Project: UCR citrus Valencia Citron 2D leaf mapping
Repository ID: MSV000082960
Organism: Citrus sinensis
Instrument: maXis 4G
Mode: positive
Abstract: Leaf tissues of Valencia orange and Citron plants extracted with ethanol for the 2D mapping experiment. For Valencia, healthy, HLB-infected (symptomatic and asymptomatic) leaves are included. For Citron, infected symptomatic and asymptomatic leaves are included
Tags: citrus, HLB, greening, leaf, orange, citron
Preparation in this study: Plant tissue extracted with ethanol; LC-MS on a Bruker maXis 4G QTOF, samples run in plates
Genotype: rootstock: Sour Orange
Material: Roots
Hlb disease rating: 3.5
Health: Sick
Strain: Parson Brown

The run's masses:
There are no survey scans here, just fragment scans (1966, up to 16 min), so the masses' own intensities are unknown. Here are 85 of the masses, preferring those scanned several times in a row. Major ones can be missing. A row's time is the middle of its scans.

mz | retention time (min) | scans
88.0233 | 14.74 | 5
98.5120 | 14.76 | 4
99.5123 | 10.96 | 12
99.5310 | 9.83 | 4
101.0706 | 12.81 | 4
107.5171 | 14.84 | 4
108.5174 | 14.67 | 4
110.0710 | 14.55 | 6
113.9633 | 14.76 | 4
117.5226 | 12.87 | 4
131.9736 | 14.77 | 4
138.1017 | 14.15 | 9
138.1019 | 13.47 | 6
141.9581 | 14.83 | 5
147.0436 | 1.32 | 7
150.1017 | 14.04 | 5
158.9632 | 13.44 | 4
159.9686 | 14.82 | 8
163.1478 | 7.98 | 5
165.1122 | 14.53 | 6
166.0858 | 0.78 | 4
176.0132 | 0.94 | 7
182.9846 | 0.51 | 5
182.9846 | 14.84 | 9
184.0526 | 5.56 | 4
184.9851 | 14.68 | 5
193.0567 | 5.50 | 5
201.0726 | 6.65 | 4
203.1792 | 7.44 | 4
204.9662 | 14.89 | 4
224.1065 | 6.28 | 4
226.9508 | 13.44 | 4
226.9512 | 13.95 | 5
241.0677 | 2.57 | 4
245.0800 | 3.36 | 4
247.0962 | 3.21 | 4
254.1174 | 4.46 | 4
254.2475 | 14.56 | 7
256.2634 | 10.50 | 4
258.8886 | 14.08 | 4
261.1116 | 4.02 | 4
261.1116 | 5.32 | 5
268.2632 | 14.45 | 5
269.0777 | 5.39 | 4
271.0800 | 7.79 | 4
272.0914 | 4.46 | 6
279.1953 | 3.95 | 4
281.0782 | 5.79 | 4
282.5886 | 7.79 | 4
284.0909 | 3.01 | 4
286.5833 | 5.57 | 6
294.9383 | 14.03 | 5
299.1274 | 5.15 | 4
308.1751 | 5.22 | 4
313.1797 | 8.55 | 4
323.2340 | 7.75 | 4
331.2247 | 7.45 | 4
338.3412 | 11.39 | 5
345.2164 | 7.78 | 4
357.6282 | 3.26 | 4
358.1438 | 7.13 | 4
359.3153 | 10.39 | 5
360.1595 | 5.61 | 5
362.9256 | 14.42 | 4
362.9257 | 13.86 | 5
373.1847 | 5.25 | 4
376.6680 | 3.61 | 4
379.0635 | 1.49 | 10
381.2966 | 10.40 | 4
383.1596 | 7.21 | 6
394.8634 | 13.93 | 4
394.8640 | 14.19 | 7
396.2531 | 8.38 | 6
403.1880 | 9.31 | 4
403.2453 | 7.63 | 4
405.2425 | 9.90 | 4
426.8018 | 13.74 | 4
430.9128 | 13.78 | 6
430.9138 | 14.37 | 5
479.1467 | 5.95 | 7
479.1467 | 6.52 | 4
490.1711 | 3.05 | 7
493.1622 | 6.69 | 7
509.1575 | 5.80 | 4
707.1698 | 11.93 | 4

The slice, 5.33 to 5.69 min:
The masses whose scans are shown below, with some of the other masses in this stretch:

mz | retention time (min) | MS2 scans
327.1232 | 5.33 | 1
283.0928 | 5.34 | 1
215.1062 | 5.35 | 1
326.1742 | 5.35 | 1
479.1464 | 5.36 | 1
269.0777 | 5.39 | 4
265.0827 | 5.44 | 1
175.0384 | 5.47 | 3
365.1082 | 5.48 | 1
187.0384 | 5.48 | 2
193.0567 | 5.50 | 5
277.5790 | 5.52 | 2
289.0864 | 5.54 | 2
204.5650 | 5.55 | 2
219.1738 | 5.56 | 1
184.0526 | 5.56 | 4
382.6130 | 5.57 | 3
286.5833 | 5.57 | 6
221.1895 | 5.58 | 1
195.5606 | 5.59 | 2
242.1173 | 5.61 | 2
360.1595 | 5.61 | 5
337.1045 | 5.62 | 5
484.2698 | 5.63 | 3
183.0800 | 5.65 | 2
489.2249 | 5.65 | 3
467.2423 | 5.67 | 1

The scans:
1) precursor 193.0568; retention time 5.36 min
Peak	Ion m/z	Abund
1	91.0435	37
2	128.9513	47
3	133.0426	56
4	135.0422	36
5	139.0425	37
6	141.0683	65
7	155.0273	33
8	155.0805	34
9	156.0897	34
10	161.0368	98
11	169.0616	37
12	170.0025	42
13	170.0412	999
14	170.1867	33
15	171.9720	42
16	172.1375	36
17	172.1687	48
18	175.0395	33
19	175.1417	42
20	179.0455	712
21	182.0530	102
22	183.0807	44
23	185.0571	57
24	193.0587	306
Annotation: Reads as calcium adduct ion (CaC6H17O2S+). (p = 0.65)

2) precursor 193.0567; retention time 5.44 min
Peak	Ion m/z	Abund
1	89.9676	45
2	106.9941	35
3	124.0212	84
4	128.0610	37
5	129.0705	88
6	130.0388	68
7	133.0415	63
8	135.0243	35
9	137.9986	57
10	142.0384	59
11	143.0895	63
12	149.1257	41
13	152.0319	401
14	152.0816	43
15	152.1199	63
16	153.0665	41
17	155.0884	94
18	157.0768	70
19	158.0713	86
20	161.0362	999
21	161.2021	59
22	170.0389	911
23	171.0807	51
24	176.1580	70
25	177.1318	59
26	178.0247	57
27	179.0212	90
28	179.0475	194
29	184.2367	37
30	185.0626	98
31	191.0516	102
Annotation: Reads as calcium adduct ion (CaC6H17O2S+). (p = 0.59)

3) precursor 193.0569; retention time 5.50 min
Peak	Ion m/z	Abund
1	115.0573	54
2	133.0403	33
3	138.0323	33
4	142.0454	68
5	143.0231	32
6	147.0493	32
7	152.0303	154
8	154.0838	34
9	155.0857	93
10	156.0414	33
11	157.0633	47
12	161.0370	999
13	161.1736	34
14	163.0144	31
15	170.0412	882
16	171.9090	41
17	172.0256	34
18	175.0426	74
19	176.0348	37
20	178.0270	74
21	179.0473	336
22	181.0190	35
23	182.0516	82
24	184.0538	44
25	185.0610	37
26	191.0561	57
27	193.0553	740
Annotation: Reads as calcium adduct ion (CaC6H17O2S+). (p = 0.65)

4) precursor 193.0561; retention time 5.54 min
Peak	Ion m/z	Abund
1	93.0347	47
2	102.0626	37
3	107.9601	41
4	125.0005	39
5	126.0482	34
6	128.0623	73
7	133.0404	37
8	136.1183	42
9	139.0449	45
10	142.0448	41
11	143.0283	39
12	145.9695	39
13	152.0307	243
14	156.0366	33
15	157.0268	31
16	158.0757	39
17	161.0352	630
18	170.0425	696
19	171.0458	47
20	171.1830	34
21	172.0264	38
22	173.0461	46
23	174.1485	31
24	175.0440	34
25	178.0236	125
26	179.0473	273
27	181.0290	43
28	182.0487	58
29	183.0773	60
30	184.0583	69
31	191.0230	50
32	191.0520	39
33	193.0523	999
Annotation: Reads as calcium adduct ion (CaC6H17O2S+). (p = 0.59)

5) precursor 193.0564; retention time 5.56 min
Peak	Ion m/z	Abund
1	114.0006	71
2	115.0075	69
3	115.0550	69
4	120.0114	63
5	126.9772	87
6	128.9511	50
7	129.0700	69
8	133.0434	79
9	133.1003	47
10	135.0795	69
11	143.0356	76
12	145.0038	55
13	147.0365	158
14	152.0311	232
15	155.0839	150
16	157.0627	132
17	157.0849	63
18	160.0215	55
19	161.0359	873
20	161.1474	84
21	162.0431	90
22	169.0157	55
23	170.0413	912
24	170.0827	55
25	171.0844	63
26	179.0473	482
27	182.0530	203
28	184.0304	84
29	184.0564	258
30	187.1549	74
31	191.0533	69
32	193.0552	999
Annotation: Reads as calcium adduct ion (CaC6H17O2S+). (p = 0.65)

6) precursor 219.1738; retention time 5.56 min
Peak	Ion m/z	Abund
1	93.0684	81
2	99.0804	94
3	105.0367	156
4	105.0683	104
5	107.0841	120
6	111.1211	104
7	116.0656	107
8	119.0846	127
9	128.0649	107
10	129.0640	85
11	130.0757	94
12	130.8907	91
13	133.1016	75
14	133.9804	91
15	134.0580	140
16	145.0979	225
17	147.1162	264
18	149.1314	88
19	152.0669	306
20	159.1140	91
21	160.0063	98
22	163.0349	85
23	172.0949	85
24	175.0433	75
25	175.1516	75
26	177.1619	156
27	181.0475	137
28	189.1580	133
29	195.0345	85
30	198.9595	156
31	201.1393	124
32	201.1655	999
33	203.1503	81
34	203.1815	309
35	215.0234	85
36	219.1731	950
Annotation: Composition C15H23O+; not identified further.

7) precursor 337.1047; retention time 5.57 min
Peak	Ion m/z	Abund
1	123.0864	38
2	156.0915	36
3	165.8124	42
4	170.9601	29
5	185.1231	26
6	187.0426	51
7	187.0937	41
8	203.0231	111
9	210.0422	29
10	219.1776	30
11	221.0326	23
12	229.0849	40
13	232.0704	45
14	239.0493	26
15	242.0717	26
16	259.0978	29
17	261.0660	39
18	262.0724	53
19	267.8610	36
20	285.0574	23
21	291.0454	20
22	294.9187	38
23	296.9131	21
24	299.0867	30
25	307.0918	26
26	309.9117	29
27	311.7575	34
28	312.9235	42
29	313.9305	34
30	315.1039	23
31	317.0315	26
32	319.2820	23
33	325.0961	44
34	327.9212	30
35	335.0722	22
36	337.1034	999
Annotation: Composition C18H18NaO5+; not identified further. This ion alone may not settle the call.

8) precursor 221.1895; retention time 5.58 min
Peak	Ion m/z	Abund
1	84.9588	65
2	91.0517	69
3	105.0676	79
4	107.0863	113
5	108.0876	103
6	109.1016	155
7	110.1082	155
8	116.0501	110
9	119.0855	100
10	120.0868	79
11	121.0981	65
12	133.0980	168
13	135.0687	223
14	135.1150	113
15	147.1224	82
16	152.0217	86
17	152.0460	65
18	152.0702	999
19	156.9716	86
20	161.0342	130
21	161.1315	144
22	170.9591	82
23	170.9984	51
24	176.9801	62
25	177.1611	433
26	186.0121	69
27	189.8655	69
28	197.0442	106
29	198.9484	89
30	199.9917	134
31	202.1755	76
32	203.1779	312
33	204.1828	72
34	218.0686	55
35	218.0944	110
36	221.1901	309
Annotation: Best ion formula, uncertain: C15H25O+. Much of the strong signal is not assigned to this ion.

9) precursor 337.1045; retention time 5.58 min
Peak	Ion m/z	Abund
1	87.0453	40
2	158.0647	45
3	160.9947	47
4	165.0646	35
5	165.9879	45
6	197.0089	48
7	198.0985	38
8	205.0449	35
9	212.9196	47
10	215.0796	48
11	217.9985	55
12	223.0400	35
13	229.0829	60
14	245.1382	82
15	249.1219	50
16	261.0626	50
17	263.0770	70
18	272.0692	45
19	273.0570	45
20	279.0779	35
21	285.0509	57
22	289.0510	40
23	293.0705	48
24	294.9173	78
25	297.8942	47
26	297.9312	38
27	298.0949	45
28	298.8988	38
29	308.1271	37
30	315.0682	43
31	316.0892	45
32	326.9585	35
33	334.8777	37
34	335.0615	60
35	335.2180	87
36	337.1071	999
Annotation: Composition C18H18NaO5+; not identified further. This ion alone may not settle the call.

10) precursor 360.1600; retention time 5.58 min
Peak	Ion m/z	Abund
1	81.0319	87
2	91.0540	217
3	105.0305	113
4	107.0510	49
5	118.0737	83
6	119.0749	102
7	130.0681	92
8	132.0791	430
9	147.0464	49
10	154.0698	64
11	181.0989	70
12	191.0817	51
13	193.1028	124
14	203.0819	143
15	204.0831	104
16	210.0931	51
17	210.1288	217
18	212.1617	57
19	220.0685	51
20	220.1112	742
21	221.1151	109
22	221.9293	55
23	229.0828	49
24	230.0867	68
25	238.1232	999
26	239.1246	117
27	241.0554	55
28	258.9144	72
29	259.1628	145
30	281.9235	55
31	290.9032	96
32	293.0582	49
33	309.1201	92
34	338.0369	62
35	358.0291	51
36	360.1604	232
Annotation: Tentatively (2,3-diphenylmorpholin-2-yl) benzoate, O=C(OC1(c2ccccc2)OCCNC1c1ccccc1)c1ccccc1 (C23H21NO3, [M+H]+). (p = 0.68).
Annotated peaks: 360.1604 = C23H22NO3+ (precursor); 238.1232 = C16H16NO+; 220.1112 = C16H14N+; 210.1288 = C15H16N+; 193.1028 = C15H13+; 91.0540 = C7H7+; 81.0319 = C5H5O+
Ranked candidates for C23H21NO3 [M+H]+: (2,3-diphenylmorpholin-2-yl) benzoate, O=C(OC1(c2ccccc2)OCCNC1c1ccccc1)c1ccccc1: 0.68; none of these: 0.32

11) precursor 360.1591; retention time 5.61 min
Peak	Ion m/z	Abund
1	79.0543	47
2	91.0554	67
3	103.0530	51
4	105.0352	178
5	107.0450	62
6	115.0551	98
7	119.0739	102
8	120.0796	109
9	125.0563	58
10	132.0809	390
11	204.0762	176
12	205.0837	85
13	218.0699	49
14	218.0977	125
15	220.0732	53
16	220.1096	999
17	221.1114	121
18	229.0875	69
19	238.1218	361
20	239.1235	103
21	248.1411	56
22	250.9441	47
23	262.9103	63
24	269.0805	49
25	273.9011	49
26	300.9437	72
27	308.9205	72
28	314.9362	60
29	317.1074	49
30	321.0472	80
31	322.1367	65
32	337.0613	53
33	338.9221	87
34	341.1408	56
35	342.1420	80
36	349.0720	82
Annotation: Ion C23H22NO3+, likely [M+H]+ of C23H21NO3; structure open. (p = 0.92).
Annotated peaks: 238.1218 = C16H16NO+; 229.0875 = C14H13O3+; 218.0977 = C16H12N+; 132.0809 = C9H10N+; 120.0796 = C8H10N+; 115.0551 = C9H7+; 103.0530 = C8H7+; 91.0554 = C7H7+; 79.0543 = C6H7+
Ranked candidates for C23H21NO3 [M+H]+: (2,3-diphenylmorpholin-2-yl) benzoate, O=C(OC1(c2ccccc2)OCCNC1c1ccccc1)c1ccccc1: 0.17; none of these: 0.83

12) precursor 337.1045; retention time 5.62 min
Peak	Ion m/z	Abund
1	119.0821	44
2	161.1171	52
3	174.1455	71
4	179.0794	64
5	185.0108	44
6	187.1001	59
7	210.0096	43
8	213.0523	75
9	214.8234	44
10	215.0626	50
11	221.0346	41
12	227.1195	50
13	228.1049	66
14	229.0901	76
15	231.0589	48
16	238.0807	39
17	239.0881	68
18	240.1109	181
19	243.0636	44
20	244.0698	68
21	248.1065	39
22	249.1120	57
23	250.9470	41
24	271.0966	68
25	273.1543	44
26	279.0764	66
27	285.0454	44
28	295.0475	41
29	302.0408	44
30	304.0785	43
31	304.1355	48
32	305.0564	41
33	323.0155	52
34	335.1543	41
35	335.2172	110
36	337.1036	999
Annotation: Best ion formula, uncertain: C18H18NaO5+. This ion alone may not settle the call.

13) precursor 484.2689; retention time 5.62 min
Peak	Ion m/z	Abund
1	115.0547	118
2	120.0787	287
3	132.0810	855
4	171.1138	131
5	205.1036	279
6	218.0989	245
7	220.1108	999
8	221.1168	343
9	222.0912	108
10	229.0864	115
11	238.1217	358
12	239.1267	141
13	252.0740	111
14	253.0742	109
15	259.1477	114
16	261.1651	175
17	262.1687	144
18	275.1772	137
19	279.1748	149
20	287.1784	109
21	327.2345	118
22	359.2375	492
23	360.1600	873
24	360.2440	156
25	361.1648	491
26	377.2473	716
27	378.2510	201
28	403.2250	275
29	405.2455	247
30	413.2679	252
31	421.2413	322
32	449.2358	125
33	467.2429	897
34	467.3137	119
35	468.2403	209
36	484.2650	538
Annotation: Best ion formula, uncertain: C28H38NO6+. This scan alone may not settle the call. (p = 0.83).
Annotated peaks: 484.2650 = C28H38NO6+ (precursor); 468.2403 = C27H34NO6+ loss of CH4; 467.2429 = C28H35O6+ loss of NH3; 449.2358 = C28H33O5+ loss of H2O + NH3; 413.2679 = C26H37O4+ loss of C2HNO2; 405.2455 = C27H33O3+ loss of CH5NO3; 403.2250 = C27H31O3+; 377.2473 = C26H33O2+; 361.1648 = C20H25O6+; 359.2375 = C26H31O+; 327.2345 = C22H31O2+; 287.1784 = C22H23+; 279.1748 = C20H23O+; 275.1772 = C21H23+; 261.1651 = C20H21+; 259.1477 = C20H19+; 238.1217 = C16H16NO+; 229.0864 = C14H13O3+; 222.0912 = C15H12NO+; 220.1108 = C16H14N+; 115.0547 = C9H7+

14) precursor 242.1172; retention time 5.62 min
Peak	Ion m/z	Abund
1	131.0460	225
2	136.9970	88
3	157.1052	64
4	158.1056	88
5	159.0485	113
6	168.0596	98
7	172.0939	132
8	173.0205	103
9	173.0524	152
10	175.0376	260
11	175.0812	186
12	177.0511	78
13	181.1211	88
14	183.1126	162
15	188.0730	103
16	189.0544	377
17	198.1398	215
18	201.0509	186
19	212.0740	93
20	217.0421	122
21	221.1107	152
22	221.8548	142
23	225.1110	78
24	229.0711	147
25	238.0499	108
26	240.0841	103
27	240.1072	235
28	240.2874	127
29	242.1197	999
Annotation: Composition C15H16NO2+; not identified further. This scan alone may not settle the call. Much of the strong signal is not assigned to this ion.

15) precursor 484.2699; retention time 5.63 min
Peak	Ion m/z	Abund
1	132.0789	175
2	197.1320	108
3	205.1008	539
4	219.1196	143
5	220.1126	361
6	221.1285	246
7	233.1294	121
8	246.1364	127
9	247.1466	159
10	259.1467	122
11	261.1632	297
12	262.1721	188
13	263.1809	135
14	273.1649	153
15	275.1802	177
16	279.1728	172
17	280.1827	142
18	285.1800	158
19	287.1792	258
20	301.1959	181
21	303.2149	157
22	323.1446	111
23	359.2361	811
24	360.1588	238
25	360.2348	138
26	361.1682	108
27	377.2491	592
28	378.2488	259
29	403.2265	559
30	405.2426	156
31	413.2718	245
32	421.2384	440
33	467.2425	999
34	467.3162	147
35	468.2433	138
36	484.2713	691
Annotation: Best ion formula, uncertain: C28H38NO6+. (p = 0.85).
Annotated peaks: 484.2713 = C28H38NO6+ (precursor); 467.2425 = C28H35O6+ loss of NH3; 421.2384 = C27H33O4+ loss of CH5NO2; 413.2718 = C26H37O4+ loss of C2HNO2; 405.2426 = C27H33O3+ loss of CH5NO3; 403.2265 = C27H31O3+; 377.2491 = C26H33O2+; 359.2361 = C26H31O+; 303.2149 = C16H31O5+; 301.1959 = C23H25+; 287.1792 = C22H23+; 279.1728 = C20H23O+; 275.1802 = C21H23+; 273.1649 = C21H21+; 263.1809 = C20H23+; 261.1632 = C20H21+; 259.1467 = C20H19+; 247.1466 = C19H19+; 220.1126 = C16H14N+; 205.1008 = C16H13+; 197.1320 = C15H17+

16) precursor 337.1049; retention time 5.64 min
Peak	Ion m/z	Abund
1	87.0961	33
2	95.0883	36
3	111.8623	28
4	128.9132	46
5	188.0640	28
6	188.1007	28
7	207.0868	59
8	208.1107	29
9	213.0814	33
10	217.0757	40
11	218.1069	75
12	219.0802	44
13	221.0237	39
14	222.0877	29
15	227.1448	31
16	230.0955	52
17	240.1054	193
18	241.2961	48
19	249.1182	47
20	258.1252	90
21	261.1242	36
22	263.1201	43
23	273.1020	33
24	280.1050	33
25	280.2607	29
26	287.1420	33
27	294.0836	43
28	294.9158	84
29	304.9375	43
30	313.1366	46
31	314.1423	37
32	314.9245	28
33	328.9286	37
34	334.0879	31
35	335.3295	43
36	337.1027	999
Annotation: Best ion formula, uncertain: C18H18NaO5+. This ion alone may not settle the call.

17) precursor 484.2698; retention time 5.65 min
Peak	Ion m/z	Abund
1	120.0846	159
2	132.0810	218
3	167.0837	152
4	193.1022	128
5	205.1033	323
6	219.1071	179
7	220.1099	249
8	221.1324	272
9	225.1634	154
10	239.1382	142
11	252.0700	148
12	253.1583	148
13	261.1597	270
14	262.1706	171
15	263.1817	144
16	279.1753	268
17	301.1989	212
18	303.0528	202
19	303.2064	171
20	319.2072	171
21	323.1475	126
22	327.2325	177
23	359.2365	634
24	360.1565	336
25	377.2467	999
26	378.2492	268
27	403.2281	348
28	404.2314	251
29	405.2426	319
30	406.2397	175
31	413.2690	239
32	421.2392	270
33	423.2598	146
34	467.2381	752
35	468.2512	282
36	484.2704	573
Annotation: Best ion formula, uncertain: C28H38NO6+. (p = 0.55).
Annotated peaks: 484.2704 = C28H38NO6+ (precursor); 467.2381 = C28H35O6+ loss of NH3; 421.2392 = C27H33O4+ loss of CH5NO2; 413.2690 = C26H37O4+ loss of C2HNO2; 406.2397 = C26H32NO3+ loss of C2H6O3; 405.2426 = C27H33O3+ loss of CH5NO3; 403.2281 = C27H31O3+; 377.2467 = C26H33O2+; 359.2365 = C26H31O+; 327.2325 = C22H31O2+; 323.1475 = C17H23O6+; 319.2072 = C23H27O+; 301.1989 = C16H29O5+; 279.1753 = C20H23O+; 253.1583 = C18H21O+; 225.1634 = C17H21+; 221.1324 = C17H17+; 193.1022 = C15H13+; 132.0810 = C9H10N+

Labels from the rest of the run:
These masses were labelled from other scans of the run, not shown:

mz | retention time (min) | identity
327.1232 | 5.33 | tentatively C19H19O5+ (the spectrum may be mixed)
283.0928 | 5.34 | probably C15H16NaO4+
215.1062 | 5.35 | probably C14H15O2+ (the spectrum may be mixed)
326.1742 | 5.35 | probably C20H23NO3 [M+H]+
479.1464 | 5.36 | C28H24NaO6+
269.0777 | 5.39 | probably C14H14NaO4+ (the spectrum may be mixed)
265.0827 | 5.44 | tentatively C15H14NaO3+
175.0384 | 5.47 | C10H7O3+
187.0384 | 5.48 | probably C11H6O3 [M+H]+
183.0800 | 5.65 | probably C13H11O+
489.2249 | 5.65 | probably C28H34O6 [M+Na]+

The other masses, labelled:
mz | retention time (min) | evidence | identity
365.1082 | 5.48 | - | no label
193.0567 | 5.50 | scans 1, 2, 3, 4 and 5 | probably a calcium adduct ion
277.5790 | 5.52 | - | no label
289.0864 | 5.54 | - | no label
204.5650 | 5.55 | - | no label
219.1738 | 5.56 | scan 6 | probably C15H23O+
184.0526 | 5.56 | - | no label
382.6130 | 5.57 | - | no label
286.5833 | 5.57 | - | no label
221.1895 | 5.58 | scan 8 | tentatively C15H25O+ (the spectrum may be mixed)
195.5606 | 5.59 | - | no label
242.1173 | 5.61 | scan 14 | probably C15H16NO2+ (the spectrum may be mixed)
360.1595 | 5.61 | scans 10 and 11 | tentatively (2,3-diphenylmorpholin-2-yl) benzoate, C23H21NO3 [M+H]+
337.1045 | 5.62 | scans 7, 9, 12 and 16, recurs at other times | probably C18H18NaO5+ (perhaps background, or a peak's tail)
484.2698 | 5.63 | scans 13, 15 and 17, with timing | probably [M+NH4]+ of the molecule that gives 489.2249 (C28H34O6)
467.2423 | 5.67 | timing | probably [M+H]+ of the molecule that gives 489.2249 (C28H34O6)

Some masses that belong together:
- At 5.65 min, 3 masses probably come from one molecule, C28H34O6: 489.2249 [M+Na]+, 467.2423 [M+H]+ and 484.2698 [M+NH4]+.